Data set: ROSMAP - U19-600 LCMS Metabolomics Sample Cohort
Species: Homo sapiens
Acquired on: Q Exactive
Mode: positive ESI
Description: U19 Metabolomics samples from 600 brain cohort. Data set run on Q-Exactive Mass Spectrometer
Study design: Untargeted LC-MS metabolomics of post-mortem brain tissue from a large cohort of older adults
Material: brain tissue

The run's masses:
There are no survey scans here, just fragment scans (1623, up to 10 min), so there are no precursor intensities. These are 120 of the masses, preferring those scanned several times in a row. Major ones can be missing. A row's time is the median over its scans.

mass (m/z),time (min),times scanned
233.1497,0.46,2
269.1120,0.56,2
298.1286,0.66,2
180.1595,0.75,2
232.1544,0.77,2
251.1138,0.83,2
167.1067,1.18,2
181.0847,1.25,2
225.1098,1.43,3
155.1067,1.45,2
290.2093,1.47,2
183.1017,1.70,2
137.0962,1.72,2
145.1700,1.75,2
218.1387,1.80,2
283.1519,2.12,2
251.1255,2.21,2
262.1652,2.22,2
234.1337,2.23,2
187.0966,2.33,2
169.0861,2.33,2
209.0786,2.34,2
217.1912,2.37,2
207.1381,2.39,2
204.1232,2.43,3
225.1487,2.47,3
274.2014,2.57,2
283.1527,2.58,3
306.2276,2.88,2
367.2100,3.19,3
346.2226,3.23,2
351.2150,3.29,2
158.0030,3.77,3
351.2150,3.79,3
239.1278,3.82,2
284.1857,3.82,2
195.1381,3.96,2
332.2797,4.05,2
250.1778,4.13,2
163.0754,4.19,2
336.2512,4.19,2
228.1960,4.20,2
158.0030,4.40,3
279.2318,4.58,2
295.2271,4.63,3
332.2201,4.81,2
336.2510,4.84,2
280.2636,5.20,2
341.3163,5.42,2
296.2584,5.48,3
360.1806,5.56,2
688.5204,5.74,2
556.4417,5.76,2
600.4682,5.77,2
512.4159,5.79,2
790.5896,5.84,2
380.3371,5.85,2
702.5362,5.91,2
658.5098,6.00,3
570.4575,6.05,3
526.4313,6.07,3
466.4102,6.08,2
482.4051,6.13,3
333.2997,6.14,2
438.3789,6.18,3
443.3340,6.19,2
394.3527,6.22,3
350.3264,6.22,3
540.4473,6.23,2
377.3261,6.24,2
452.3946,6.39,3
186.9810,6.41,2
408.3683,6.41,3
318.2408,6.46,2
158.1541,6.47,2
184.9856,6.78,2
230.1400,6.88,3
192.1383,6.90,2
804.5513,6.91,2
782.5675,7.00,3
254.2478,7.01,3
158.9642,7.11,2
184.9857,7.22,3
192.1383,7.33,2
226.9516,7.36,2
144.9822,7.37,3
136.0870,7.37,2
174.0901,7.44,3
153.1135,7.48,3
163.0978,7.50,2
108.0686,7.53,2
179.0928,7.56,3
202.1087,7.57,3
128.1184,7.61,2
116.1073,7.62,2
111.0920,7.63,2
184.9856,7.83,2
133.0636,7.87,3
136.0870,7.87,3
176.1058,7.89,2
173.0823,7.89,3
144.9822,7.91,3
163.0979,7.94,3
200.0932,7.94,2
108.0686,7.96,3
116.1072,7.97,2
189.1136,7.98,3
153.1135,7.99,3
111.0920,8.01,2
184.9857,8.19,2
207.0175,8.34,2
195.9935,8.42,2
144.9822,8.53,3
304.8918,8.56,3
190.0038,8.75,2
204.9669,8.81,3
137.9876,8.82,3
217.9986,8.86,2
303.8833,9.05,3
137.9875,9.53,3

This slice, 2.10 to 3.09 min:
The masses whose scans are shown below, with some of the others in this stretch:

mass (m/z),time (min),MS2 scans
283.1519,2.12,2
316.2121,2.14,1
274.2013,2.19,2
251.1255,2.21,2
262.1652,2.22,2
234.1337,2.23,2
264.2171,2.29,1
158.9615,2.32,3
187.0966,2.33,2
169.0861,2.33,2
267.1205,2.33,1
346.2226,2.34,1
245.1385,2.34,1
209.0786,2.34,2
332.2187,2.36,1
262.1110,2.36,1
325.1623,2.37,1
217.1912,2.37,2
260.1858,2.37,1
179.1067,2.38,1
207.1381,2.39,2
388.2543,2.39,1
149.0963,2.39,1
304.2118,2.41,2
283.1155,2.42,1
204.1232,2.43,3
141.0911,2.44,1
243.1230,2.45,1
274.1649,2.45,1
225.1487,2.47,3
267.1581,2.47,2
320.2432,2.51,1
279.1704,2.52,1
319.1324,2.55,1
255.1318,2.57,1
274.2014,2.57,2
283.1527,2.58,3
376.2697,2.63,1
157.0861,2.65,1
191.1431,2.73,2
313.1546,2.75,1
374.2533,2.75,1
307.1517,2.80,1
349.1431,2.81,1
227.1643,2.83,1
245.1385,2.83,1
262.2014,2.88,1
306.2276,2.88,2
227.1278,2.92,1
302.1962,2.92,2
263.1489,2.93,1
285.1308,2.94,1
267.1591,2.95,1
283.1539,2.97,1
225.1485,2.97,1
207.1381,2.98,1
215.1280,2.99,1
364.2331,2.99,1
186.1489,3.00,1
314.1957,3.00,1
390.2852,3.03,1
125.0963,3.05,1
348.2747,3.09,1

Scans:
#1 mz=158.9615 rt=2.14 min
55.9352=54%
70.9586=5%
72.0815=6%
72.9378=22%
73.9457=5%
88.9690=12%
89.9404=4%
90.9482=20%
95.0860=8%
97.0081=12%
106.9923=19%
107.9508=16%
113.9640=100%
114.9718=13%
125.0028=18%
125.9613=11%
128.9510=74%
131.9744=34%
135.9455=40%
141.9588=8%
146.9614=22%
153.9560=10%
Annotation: Likely salt cluster ion. Confidence 0.80.

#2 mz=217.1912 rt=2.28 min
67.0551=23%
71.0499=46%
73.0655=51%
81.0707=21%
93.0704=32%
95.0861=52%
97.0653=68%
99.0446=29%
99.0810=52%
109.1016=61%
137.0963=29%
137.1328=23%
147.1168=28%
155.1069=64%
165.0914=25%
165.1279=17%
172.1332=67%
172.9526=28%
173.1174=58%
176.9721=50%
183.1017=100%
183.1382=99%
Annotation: Ion formula probably C11H25N2O2+. This ion alone may not settle the call. Confidence 0.88.
Peak formulas, by exact mass:
- 67.0551 = C5H7+
- 71.0499 = C4H7O+
- 73.0655 = C4H9O+
- 81.0707 = C6H9+
- 93.0704 = C7H9+
- 95.0861 = C7H11+
- 97.0653 = C6H9O+
- 99.0446 = C5H7O2+
- 99.0810 = C6H11O+
- 109.1016 = C8H13+
- 137.1328 = C10H17+
- 172.1332 = C9H18NO2+ (loss of C2H7N)

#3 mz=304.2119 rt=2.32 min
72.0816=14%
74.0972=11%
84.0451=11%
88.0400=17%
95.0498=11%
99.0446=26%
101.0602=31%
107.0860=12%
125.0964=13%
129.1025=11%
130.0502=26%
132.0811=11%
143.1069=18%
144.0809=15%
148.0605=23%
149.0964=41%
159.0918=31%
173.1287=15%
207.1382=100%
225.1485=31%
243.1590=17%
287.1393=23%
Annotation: Ion formula probably C15H30NO5+. A better scan would help confirm this. Confidence 0.80.
Peak formulas, by exact mass:
- 95.0498 = C6H7O+
- 99.0446 = C5H7O2+
- 101.0602 = C5H9O2+
- 107.0860 = C8H11+
- 125.0964 = C8H13O+
- 143.1069 = C8H15O2+
- 149.0964 = C10H13O+
- 207.1382 = C13H19O2+
- 225.1485 = C13H21O3+
- 243.1590 = C13H23O4+ (loss of C2H7NO)

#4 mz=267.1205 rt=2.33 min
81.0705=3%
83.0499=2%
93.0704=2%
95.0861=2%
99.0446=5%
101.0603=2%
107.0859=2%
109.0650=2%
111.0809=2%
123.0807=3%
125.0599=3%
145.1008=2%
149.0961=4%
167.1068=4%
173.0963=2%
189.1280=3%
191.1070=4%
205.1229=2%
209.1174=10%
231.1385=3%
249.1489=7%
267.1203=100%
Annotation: Likely formula C12H20O5 ([M+Na]+, ion C12H20NaO5+). Confidence 0.84.
Peak formulas, by exact mass:
- 81.0705 = C6H9+
- 83.0499 = C5H7O+
- 93.0704 = C7H9+
- 95.0861 = C7H11+
- 99.0446 = C5H7O2+
- 101.0603 = C5H9O2+
- 107.0859 = C8H11+
- 109.0650 = C7H9O+
- 111.0809 = C7H11O+
- 123.0807 = C8H11O+
- 125.0599 = C7H9O2+
- 145.1008 = C11H13+
- 149.0961 = C10H13O+
- 167.1068 = C10H15O2+
- 173.0963 = C12H13O+
- 191.1070 = C12H15O2+
- 209.1174 = C12H17O3+
- 267.1203 = precursor

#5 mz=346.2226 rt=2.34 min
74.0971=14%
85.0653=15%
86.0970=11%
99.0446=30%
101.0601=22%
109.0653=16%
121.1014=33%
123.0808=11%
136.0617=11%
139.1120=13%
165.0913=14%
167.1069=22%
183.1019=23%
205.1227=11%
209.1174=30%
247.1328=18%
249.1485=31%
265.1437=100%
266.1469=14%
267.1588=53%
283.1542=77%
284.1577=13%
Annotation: Likely formula C17H28O6 ([M+NH4]+, ion C17H32NO6+). Confidence 0.76.
Peak formulas, by exact mass:
- 85.0653 = C5H9O+
- 99.0446 = C5H7O2+
- 101.0601 = C5H9O2+
- 109.0653 = C7H9O+
- 121.1014 = C9H13+
- 123.0808 = C8H11O+
- 139.1120 = C9H15O+
- 165.0913 = C10H13O2+
- 167.1069 = C10H15O2+
- 183.1019 = C10H15O3+
- 247.1328 = C15H19O3+
- 249.1485 = C15H21O3+
- 265.1437 = C15H21O4+
- 267.1588 = C15H23O4+
- 283.1542 = C15H23O5+

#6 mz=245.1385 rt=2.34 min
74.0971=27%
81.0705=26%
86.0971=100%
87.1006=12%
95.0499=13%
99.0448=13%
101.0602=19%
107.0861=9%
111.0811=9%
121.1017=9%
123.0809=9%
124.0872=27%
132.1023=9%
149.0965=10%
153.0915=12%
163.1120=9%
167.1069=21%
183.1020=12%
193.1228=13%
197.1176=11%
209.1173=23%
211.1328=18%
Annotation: Appears at about the same time as scan 4, and the two masses fit one molecule, C12H20O5, as [M+Na]+ there and [M+H]+ here. Going by this scan only: Neutral losses: 2 H2O to 209.1173. Fragments with one fitting formula: 153.0915 C9H13O2+, 124.0872 C6H10N3+, 123.0809 C8H11O+, 121.1017 C9H13+, 111.0811 C7H11O+, 107.0861 C8H11+, 101.0602 C5H9O2+, 86.0971 C5H12N+. Possible markers: 86.0971 (leucine or isoleucine immonium). No confident formula. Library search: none.

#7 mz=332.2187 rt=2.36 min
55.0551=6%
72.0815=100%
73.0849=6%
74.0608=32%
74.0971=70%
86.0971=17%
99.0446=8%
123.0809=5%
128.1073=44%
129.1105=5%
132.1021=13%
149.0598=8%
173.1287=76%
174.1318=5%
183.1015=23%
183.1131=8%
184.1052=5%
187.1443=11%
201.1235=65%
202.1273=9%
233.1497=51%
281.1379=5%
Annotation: Likely formula C15H29N3O5 ([M+H]+, ion C15H30N3O5+). Confidence 0.95.
Peak formulas, by exact mass:
- 55.0551 = C4H7+
- 72.0815 = C4H10N+
- 74.0608 = C3H8NO+
- 74.0971 = C4H12N+
- 86.0971 = C5H12N+
- 99.0446 = C5H7O2+
- 123.0809 = C8H11O+
- 128.1073 = C7H14NO+
- 132.1021 = C6H14NO2+
- 149.0598 = C9H9O2+
- 173.1287 = C8H17N2O2+
- 183.1015 = C10H15O3+
- 183.1131 = C9H15N2O2+
- 187.1443 = C9H19N2O2+
- 201.1235 = C9H17N2O3+
- 233.1497 = C10H21N2O4+ (loss of C5H9NO)
Structure candidates for C15H29N3O5 [M+H]+, most likely first:
- Val-Thr-Leu, CC(C)CC(NC(=O)C(NC(=O)C(N)C(C)C)C(C)O)C(=O)O, p=16%
- Val-Thr-Ile, CCC(C)C(NC(=O)C(NC(=O)C(N)C(C)C)C(C)O)C(=O)O, p=6%
- none of these, p=78%

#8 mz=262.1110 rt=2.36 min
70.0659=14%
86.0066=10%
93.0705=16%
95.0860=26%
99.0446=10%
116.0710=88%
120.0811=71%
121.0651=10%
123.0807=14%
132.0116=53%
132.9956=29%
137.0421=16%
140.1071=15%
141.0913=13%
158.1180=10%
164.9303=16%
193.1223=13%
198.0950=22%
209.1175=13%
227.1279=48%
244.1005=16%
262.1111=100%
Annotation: Likely formula C11H19NO4S ([M+H]+, ion C11H20NO4S+). Confidence 0.78. Likely class: Carboxylic acids and derivatives.
Peak formulas, by exact mass:
- 70.0659 = C4H8N+
- 86.0066 = C3H4NS+
- 93.0705 = C7H9+
- 95.0860 = C7H11+
- 99.0446 = C5H7O2+
- 116.0710 = C5H10NO2+
- 120.0811 = C8H10N+
- 121.0651 = C8H9O+
- 123.0807 = C8H11O+
- 132.0116 = C4H6NO2S+
- 132.9956 = C4H5O3S+
- 137.0421 = C8H9S+
- 140.1071 = C8H14NO+
- 141.0913 = C8H13O2+
- 158.1180 = C8H16NO2+
- 198.0950 = C10H16NOS+ (loss of CH2O2 + H2O)
- 244.1005 = C11H18NO3S+ (loss of H2O)
- 262.1111 = precursor
Structure candidates for C11H19NO4S [M+H]+, most likely first:
- O=C(O)CCCCCCC1NC(C(=O)O)CS1 (in silico), p=20%
- none of these, p=80%

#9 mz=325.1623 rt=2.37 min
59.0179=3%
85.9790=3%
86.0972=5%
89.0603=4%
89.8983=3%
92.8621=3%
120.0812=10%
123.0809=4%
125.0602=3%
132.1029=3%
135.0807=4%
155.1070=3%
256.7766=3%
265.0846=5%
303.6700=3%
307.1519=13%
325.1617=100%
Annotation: Neutral losses: H2O to 307.1519. Fragments with one fitting formula: 155.1070 C9H15O2+, 135.0807 C9H11O+, 125.0602 C7H9O2+, 123.0809 C8H11O+, 120.0812 C8H10N+, 89.0603 C4H9O2+. Possible markers: 120.0812 (phenylalanine immonium), 89.0603 (polyethylene glycol unit). No confident formula. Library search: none.

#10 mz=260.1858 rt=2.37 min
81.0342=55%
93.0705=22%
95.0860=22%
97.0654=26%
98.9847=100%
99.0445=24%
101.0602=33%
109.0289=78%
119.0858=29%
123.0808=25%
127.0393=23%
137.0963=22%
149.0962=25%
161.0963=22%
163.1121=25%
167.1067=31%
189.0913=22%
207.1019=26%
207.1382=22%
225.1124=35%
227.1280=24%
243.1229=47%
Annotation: Ion formula C13H26NO4+; adduct and structure open. A better scan would help confirm this. Confidence 0.97.
Peak formulas, by exact mass:
- 81.0342 = C5H5O+
- 93.0705 = C7H9+
- 95.0860 = C7H11+
- 97.0654 = C6H9O+
- 99.0445 = C5H7O2+
- 101.0602 = C5H9O2+
- 109.0289 = C6H5O2+
- 119.0858 = C9H11+
- 123.0808 = C8H11O+
- 127.0393 = C6H7O3+
- 137.0963 = C9H13O+
- 149.0962 = C10H13O+
- 161.0963 = C11H13O+
- 163.1121 = C11H15O+
- 167.1067 = C10H15O2+
- 207.1382 = C13H19O2+ (loss of 2 H2O + NH3)

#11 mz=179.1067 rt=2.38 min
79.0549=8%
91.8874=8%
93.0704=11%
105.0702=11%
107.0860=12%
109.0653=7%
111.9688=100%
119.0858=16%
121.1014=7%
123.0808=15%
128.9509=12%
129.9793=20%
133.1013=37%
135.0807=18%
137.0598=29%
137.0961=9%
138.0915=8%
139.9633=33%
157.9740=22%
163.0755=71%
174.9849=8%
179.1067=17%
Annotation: Likely formula C11H14O2 ([M+H]+, ion C11H15O2+). Confidence 0.76.
Peak formulas, by exact mass:
- 79.0549 = C6H7+
- 93.0704 = C7H9+ (loss of C4H6O2)
- 105.0702 = C8H9+ (loss of C3H6O2)
- 107.0860 = C8H11+ (loss of C3H4O2)
- 109.0653 = C7H9O+ (loss of C4H6O)
- 119.0858 = C9H11+ (loss of C2H4O2)
- 121.1014 = C9H13+ (loss of C2H2O2)
- 123.0808 = C8H11O+ (loss of C3H4O)
- 133.1013 = C10H13+ (loss of CH2O2)
- 135.0807 = C9H11O+ (loss of C2H4O)
- 137.0598 = C8H9O2+ (loss of C3H6)
- 137.0961 = C9H13O+ (loss of C2H2O)
- 163.0755 = C10H11O2+ (loss of CH4)
- 179.1067 = precursor

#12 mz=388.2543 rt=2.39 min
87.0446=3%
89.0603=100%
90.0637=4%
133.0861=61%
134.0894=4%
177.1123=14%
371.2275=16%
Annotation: Likely Octaethylene glycol, OCCOCCOCCOCCOCCOCCOCCOCCO (C16H34O9, [M+NH4]+). Confidence 0.90.
Peak formulas, by exact mass:
- 89.0603 = C4H9O2+ (*CCOCCO)
- 133.0861 = C6H13O3+ (*CCOCCOCCO)
- 177.1123 = C8H17O4+ (*CCOCCOCCOCCO)
- 371.2275 = C16H35O9+ (loss of NH3)
Structure candidates for C16H34O9 [M+NH4]+, most likely first:
- Octaethylene glycol, OCCOCCOCCOCCOCCOCCOCCOCCO, p=90%
- none of these, p=10%

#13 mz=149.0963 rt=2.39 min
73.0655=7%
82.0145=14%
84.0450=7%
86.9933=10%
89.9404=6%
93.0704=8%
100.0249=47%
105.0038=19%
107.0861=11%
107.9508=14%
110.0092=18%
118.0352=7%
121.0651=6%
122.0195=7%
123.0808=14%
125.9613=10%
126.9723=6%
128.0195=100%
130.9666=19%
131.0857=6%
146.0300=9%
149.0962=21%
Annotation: Ion formula probably C10H13O+. Some main peaks are unassigned, so the spectrum may be mixed.

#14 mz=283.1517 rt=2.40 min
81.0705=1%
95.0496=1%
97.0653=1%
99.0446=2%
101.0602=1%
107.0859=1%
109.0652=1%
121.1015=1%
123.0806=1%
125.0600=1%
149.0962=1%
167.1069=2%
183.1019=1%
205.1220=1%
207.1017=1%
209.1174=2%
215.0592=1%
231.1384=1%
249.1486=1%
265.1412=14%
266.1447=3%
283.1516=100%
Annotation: Likely formula C13H24O5 ([M+Na]+, ion C13H24NaO5+). Confidence 0.80.
Peak formulas, by exact mass:
- 81.0705 = C6H9+
- 95.0496 = C6H7O+
- 97.0653 = C6H9O+
- 99.0446 = C5H7O2+
- 101.0602 = C5H9O2+
- 107.0859 = C8H11+
- 109.0652 = C7H9O+
- 121.1015 = C9H13+
- 123.0806 = C8H11O+
- 125.0600 = C7H9O2+
- 149.0962 = C10H13O+
- 167.1069 = C10H15O2+
- 183.1019 = C10H15O3+
- 205.1220 = C13H17O2+
- 209.1174 = C12H17O3+
- 265.1412 = C13H22NaO4+ (loss of H2O)
- 283.1516 = precursor

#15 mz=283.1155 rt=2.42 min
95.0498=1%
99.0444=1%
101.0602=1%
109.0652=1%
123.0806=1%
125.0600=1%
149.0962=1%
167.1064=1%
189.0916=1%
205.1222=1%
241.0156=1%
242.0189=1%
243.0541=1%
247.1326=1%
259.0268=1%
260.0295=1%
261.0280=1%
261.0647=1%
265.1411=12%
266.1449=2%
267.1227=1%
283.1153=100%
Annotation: Ion formula C12H20NaO6+; adduct and structure open. This ion alone may not settle the call.

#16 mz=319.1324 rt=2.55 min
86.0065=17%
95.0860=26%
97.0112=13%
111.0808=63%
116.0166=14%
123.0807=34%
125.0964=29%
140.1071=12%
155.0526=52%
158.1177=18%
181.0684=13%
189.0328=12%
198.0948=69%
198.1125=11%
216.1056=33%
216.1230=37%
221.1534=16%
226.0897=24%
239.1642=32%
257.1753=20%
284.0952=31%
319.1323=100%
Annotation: Ion formula probably C13H23N2O5S+. Confidence 0.61.
Peak formulas, by exact mass:
- 86.0065 = C3H4NS+
- 95.0860 = C7H11+
- 97.0112 = C5H5S+
- 111.0808 = C7H11O+
- 116.0166 = C4H6NOS+
- 123.0807 = C8H11O+
- 125.0964 = C8H13O+
- 140.1071 = C8H14NO+
- 155.0526 = C8H11OS+
- 158.1177 = C8H16NO2+
- 181.0684 = C10H13OS+
- 189.0328 = C6H9N2O3S+
- 198.0948 = C10H16NOS+
- 198.1125 = C10H16NO3+
- 216.1056 = C10H18NO2S+
- 216.1230 = C10H18NO4+
- 226.0897 = C11H16NO2S+ (loss of C2H7NO3)
- 284.0952 = C13H18NO4S+ (loss of H2O + NH3)
- 319.1323 = precursor
Structure candidates for C13H22N2O5S [M+H]+, most likely first:
- O=C(O)CCCCCCC1NC(C(=O)NCC(=O)O)CS1 (in silico), p=12%
- none of these, p=88%

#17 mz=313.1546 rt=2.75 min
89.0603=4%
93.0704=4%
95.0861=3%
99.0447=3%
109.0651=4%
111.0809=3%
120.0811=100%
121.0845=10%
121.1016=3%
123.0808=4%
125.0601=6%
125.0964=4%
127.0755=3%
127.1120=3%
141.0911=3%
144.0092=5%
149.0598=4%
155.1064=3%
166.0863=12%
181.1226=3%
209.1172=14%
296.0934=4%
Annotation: [M+H]+ of C18H20N2O3: Phe-Phe, NC(Cc1ccccc1)C(=O)NC(Cc1ccccc1)C(=O)O, or an isomer much like it. Confidence 0.91.
Peak formulas, by exact mass:
- 93.0704 = C7H9+
- 120.0811 = C8H10N+
- 123.0808 = C8H11O+
- 125.0601 = C7H9O2+
- 125.0964 = C8H13O+
- 149.0598 = C9H9O2+
- 166.0863 = C9H12NO2+
- 209.1172 = C12H17O3+

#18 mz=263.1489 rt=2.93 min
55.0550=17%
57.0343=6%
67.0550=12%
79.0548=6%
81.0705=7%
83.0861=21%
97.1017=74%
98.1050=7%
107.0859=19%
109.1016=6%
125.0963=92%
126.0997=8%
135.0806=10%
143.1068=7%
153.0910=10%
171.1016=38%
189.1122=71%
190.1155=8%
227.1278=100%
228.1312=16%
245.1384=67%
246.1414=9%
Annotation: Level 3: C12H22O6 | [M+H]+ | MG 9:1;O2 or isomer.
Peak formulas, by exact mass:
- 55.0550 = C4H7+
- 57.0343 = C3H5O+
- 67.0550 = C5H7+
- 79.0548 = C6H7+
- 81.0705 = C6H9+
- 83.0861 = C6H11+
- 97.1017 = C7H13+
- 107.0859 = C8H11+
- 109.1016 = C8H13+
- 125.0963 = C8H13O+
- 135.0806 = C9H11O+
- 143.1068 = C8H15O2+
- 153.0910 = C9H13O2+
- 171.1016 = C9H15O3+ (loss of C3H8O3)
- 189.1122 = C9H17O4+ (loss of C3H6O2)
- 227.1278 = C12H19O4+ (loss of 2 H2O)
- 245.1384 = C12H21O5+ (loss of H2O)

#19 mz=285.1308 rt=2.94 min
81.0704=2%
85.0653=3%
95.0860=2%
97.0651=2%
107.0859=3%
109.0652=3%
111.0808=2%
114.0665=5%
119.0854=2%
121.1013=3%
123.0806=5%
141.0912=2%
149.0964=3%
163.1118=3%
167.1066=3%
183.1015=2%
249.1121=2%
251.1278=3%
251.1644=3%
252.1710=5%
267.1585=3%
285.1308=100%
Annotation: Comes out with scan 18, and together they fit one molecule, C12H22O6, as [M+H]+ there and [M+Na]+ here. That would make the ion C12H22NaO6+.
Peak formulas, by exact mass:
- 81.0704 = C6H9+
- 85.0653 = C5H9O+
- 95.0860 = C7H11+
- 97.0651 = C6H9O+
- 107.0859 = C8H11+
- 109.0652 = C7H9O+
- 111.0808 = C7H11O+
- 119.0854 = C9H11+
- 121.1013 = C9H13+
- 123.0806 = C8H11O+
- 141.0912 = C8H13O2+
- 149.0964 = C10H13O+
- 163.1118 = C11H15O+
- 167.1066 = C10H15O2+
- 183.1015 = C10H15O3+
- 285.1308 = precursor

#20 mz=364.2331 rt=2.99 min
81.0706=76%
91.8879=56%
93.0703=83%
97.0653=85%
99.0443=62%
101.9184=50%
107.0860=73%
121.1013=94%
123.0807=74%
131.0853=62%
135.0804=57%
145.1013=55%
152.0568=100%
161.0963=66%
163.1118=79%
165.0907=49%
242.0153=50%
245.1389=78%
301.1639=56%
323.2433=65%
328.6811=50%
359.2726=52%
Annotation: Ion formula probably C17H34NO7+. This ion alone may not settle the call. Confidence 0.80.
Peak formulas, by exact mass:
- 81.0706 = C6H9+
- 93.0703 = C7H9+
- 97.0653 = C6H9O+
- 99.0443 = C5H7O2+
- 107.0860 = C8H11+
- 121.1013 = C9H13+
- 123.0807 = C8H11O+
- 131.0853 = C10H11+
- 135.0804 = C9H11O+
- 145.1013 = C11H13+
- 161.0963 = C11H13O+
- 163.1118 = C11H15O+
- 165.0907 = C10H13O2+
- 245.1389 = C12H21O5+

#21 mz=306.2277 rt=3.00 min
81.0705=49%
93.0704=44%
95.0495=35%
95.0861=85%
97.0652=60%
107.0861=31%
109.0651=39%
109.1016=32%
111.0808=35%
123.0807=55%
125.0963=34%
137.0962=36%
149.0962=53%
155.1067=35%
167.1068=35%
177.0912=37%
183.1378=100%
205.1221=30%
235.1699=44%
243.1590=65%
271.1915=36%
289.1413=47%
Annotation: Ion formula probably C15H32NO5+. A better scan would help confirm this. Confidence 0.69.
Peak formulas, by exact mass:
- 81.0705 = C6H9+
- 93.0704 = C7H9+
- 95.0495 = C6H7O+
- 95.0861 = C7H11+
- 97.0652 = C6H9O+
- 107.0861 = C8H11+
- 109.0651 = C7H9O+
- 109.1016 = C8H13+
- 111.0808 = C7H11O+
- 123.0807 = C8H11O+
- 125.0963 = C8H13O+
- 137.0962 = C9H13O+
- 149.0962 = C10H13O+
- 155.1067 = C9H15O2+
- 167.1068 = C10H15O2+
- 235.1699 = C15H23O2+
- 243.1590 = C13H23O4+
- 271.1915 = C15H27O4+ (loss of H2O + NH3)

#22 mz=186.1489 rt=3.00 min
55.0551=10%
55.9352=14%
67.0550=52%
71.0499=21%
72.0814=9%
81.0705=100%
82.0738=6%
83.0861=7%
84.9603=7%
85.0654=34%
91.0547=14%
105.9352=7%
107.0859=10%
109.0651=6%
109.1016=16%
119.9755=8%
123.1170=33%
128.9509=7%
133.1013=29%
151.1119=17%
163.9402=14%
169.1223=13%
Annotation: Likely formula C10H16O2 ([M+NH4]+, ion C10H20NO2+). Confidence 0.80.
Peak formulas, by exact mass:
- 55.0551 = C4H7+
- 67.0550 = C5H7+
- 71.0499 = C4H7O+
- 81.0705 = C6H9+
- 83.0861 = C6H11+
- 85.0654 = C5H9O+
- 91.0547 = C7H7+
- 107.0859 = C8H11+
- 109.0651 = C7H9O+
- 109.1016 = C8H13+ (loss of C2H7NO2)
- 123.1170 = C9H15+ (loss of CH5NO2)
- 133.1013 = C10H13+ (loss of 2 H2O + NH3)
- 151.1119 = C10H15O+ (loss of H2O + NH3)
- 169.1223 = C10H17O2+ (loss of NH3)

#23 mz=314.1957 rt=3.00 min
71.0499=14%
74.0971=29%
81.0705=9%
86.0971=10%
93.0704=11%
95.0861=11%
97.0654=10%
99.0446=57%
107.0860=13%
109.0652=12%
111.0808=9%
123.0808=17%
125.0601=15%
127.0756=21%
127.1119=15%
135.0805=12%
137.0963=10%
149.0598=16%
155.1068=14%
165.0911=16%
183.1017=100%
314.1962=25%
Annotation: Ion formula probably C16H28NO5+. Confidence 0.59.
Peak formulas, by exact mass:
- 71.0499 = C4H7O+
- 81.0705 = C6H9+
- 93.0704 = C7H9+
- 95.0861 = C7H11+
- 97.0654 = C6H9O+
- 99.0446 = C5H7O2+
- 107.0860 = C8H11+
- 109.0652 = C7H9O+
- 111.0808 = C7H11O+
- 123.0808 = C8H11O+
- 125.0601 = C7H9O2+
- 127.0756 = C7H11O2+
- 127.1119 = C8H15O+
- 135.0805 = C9H11O+
- 137.0963 = C9H13O+
- 149.0598 = C9H9O2+
- 155.1068 = C9H15O2+
- 165.0911 = C10H13O2+
- 183.1017 = C10H15O3+
- 314.1962 = precursor

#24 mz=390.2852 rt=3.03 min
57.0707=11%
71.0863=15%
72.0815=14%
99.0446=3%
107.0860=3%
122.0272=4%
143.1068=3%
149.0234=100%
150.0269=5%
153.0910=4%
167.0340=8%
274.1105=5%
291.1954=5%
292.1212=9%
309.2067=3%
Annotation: Ion formula probably C20H40NO6+. A better scan would help confirm this. Confidence 0.76.
Peak formulas, by exact mass:
- 57.0707 = C4H9+
- 71.0863 = C5H11+
- 149.0234 = C8H5O3+
- 167.0340 = C8H7O4+
- 291.1954 = C18H27O3+

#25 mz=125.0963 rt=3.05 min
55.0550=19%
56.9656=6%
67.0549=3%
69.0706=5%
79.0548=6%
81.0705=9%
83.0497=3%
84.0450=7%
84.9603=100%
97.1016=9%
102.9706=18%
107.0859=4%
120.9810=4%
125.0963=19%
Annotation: Likely formula C8H12O ([M+H]+, ion C8H13O+). Some main peaks are unassigned, so the spectrum may be mixed.

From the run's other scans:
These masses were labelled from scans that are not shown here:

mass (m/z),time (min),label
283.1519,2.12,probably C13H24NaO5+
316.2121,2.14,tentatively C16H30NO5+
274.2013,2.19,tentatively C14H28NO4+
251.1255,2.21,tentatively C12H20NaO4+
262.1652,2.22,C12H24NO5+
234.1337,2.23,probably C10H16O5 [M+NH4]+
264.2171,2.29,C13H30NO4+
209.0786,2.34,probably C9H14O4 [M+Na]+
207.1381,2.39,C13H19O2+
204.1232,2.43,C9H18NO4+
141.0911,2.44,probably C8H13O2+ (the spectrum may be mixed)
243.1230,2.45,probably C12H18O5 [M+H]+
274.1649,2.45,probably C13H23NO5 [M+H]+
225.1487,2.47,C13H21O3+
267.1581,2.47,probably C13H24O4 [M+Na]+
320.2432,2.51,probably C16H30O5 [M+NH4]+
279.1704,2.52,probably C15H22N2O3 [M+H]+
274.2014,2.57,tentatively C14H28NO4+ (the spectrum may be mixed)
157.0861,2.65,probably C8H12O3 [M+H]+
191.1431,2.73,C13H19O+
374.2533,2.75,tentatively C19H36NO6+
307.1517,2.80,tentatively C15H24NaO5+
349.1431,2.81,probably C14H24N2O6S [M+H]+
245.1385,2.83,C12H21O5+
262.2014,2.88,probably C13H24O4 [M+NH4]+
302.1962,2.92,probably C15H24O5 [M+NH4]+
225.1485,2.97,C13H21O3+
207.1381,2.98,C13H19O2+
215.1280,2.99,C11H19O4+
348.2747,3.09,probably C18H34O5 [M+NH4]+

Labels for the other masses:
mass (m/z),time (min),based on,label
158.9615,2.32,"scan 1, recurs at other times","probably a salt cluster ion (perhaps background, or a peak's tail)"
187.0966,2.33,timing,probably [M+H]+ of the molecule that gives 209.0786 (C9H14O4)
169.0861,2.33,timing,probably [M+H-H2O]+ of the molecule that gives 209.0786 (C9H14O4)
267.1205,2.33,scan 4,probably C12H20O5 [M+Na]+
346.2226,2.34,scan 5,probably C17H28O6 [M+NH4]+
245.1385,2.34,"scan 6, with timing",probably [M+H]+ of the molecule that gives 267.1205 (C12H20O5)
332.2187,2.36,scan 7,probably C15H29N3O5 [M+H]+
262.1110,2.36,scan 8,probably C11H19NO4S [M+H]+
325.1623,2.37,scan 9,unknown
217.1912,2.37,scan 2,tentatively C11H25N2O2+
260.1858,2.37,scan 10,probably C13H26NO4+
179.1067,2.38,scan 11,probably C11H14O2 [M+H]+
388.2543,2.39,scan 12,"likely Octaethylene glycol, C16H34O9 [M+NH4]+, usually a lab contaminant"
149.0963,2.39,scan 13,tentatively C10H13O+ (the spectrum may be mixed)
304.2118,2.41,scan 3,tentatively C15H30NO5+
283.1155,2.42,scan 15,probably C12H20NaO6+
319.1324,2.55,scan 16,tentatively C13H23N2O5S+
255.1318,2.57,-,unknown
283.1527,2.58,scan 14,probably C13H24O5 [M+Na]+
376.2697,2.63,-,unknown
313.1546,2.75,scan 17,"Phe-Phe or an isomer, C18H20N2O3 [M+H]+"
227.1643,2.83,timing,probably [M+H-H2O]+ of the molecule that gives 262.2014 (C13H24O4)
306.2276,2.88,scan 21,tentatively C15H32NO5+
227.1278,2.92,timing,probably [M+H-2H2O]+ of the molecule that gives 263.1489 (tentatively MG 9:1;O2 or an isomer)
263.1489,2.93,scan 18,"tentatively MG 9:1;O2 or an isomer, C12H22O6 [M+H]+"
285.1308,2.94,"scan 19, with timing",probably [M+Na]+ of the molecule that gives 263.1489 (tentatively MG 9:1;O2 or an isomer)
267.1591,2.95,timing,probably [M+H-H2O]+ of the molecule that gives 302.1962 (C15H24O5)
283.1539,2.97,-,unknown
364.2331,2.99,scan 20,tentatively C17H34NO7+
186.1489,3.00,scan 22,probably C10H16O2 [M+NH4]+
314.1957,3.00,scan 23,tentatively C16H28NO5+
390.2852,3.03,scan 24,tentatively C20H40NO6+
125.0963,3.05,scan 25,probably C8H12O [M+H]+ (the spectrum may be mixed)

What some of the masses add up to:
- At 2.33 min, 2 masses probably come from one molecule, C12H20O5: 267.1205 [M+Na]+ and 245.1385 [M+H]+.
- At 2.34 min, 3 masses probably come from one molecule, C9H14O4: 209.0786 [M+Na]+, 187.0966 [M+H]+ and 169.0861 [M+H-H2O]+.
- At 2.88 min, 2 masses probably come from one molecule, C13H24O4: 262.2014 [M+NH4]+ and 227.1643 [M+H-H2O]+.
- At 2.92 min, 2 masses probably come from one molecule, C15H24O5: 302.1962 [M+NH4]+ and 267.1591 [M+H-H2O]+.
- At 2.93 min, 3 masses probably come from one molecule, tentatively MG 9:1;O2 or an isomer (C12H22O6): 263.1489 [M+H]+, 285.1308 [M+Na]+ and 227.1278 [M+H-2H2O]+.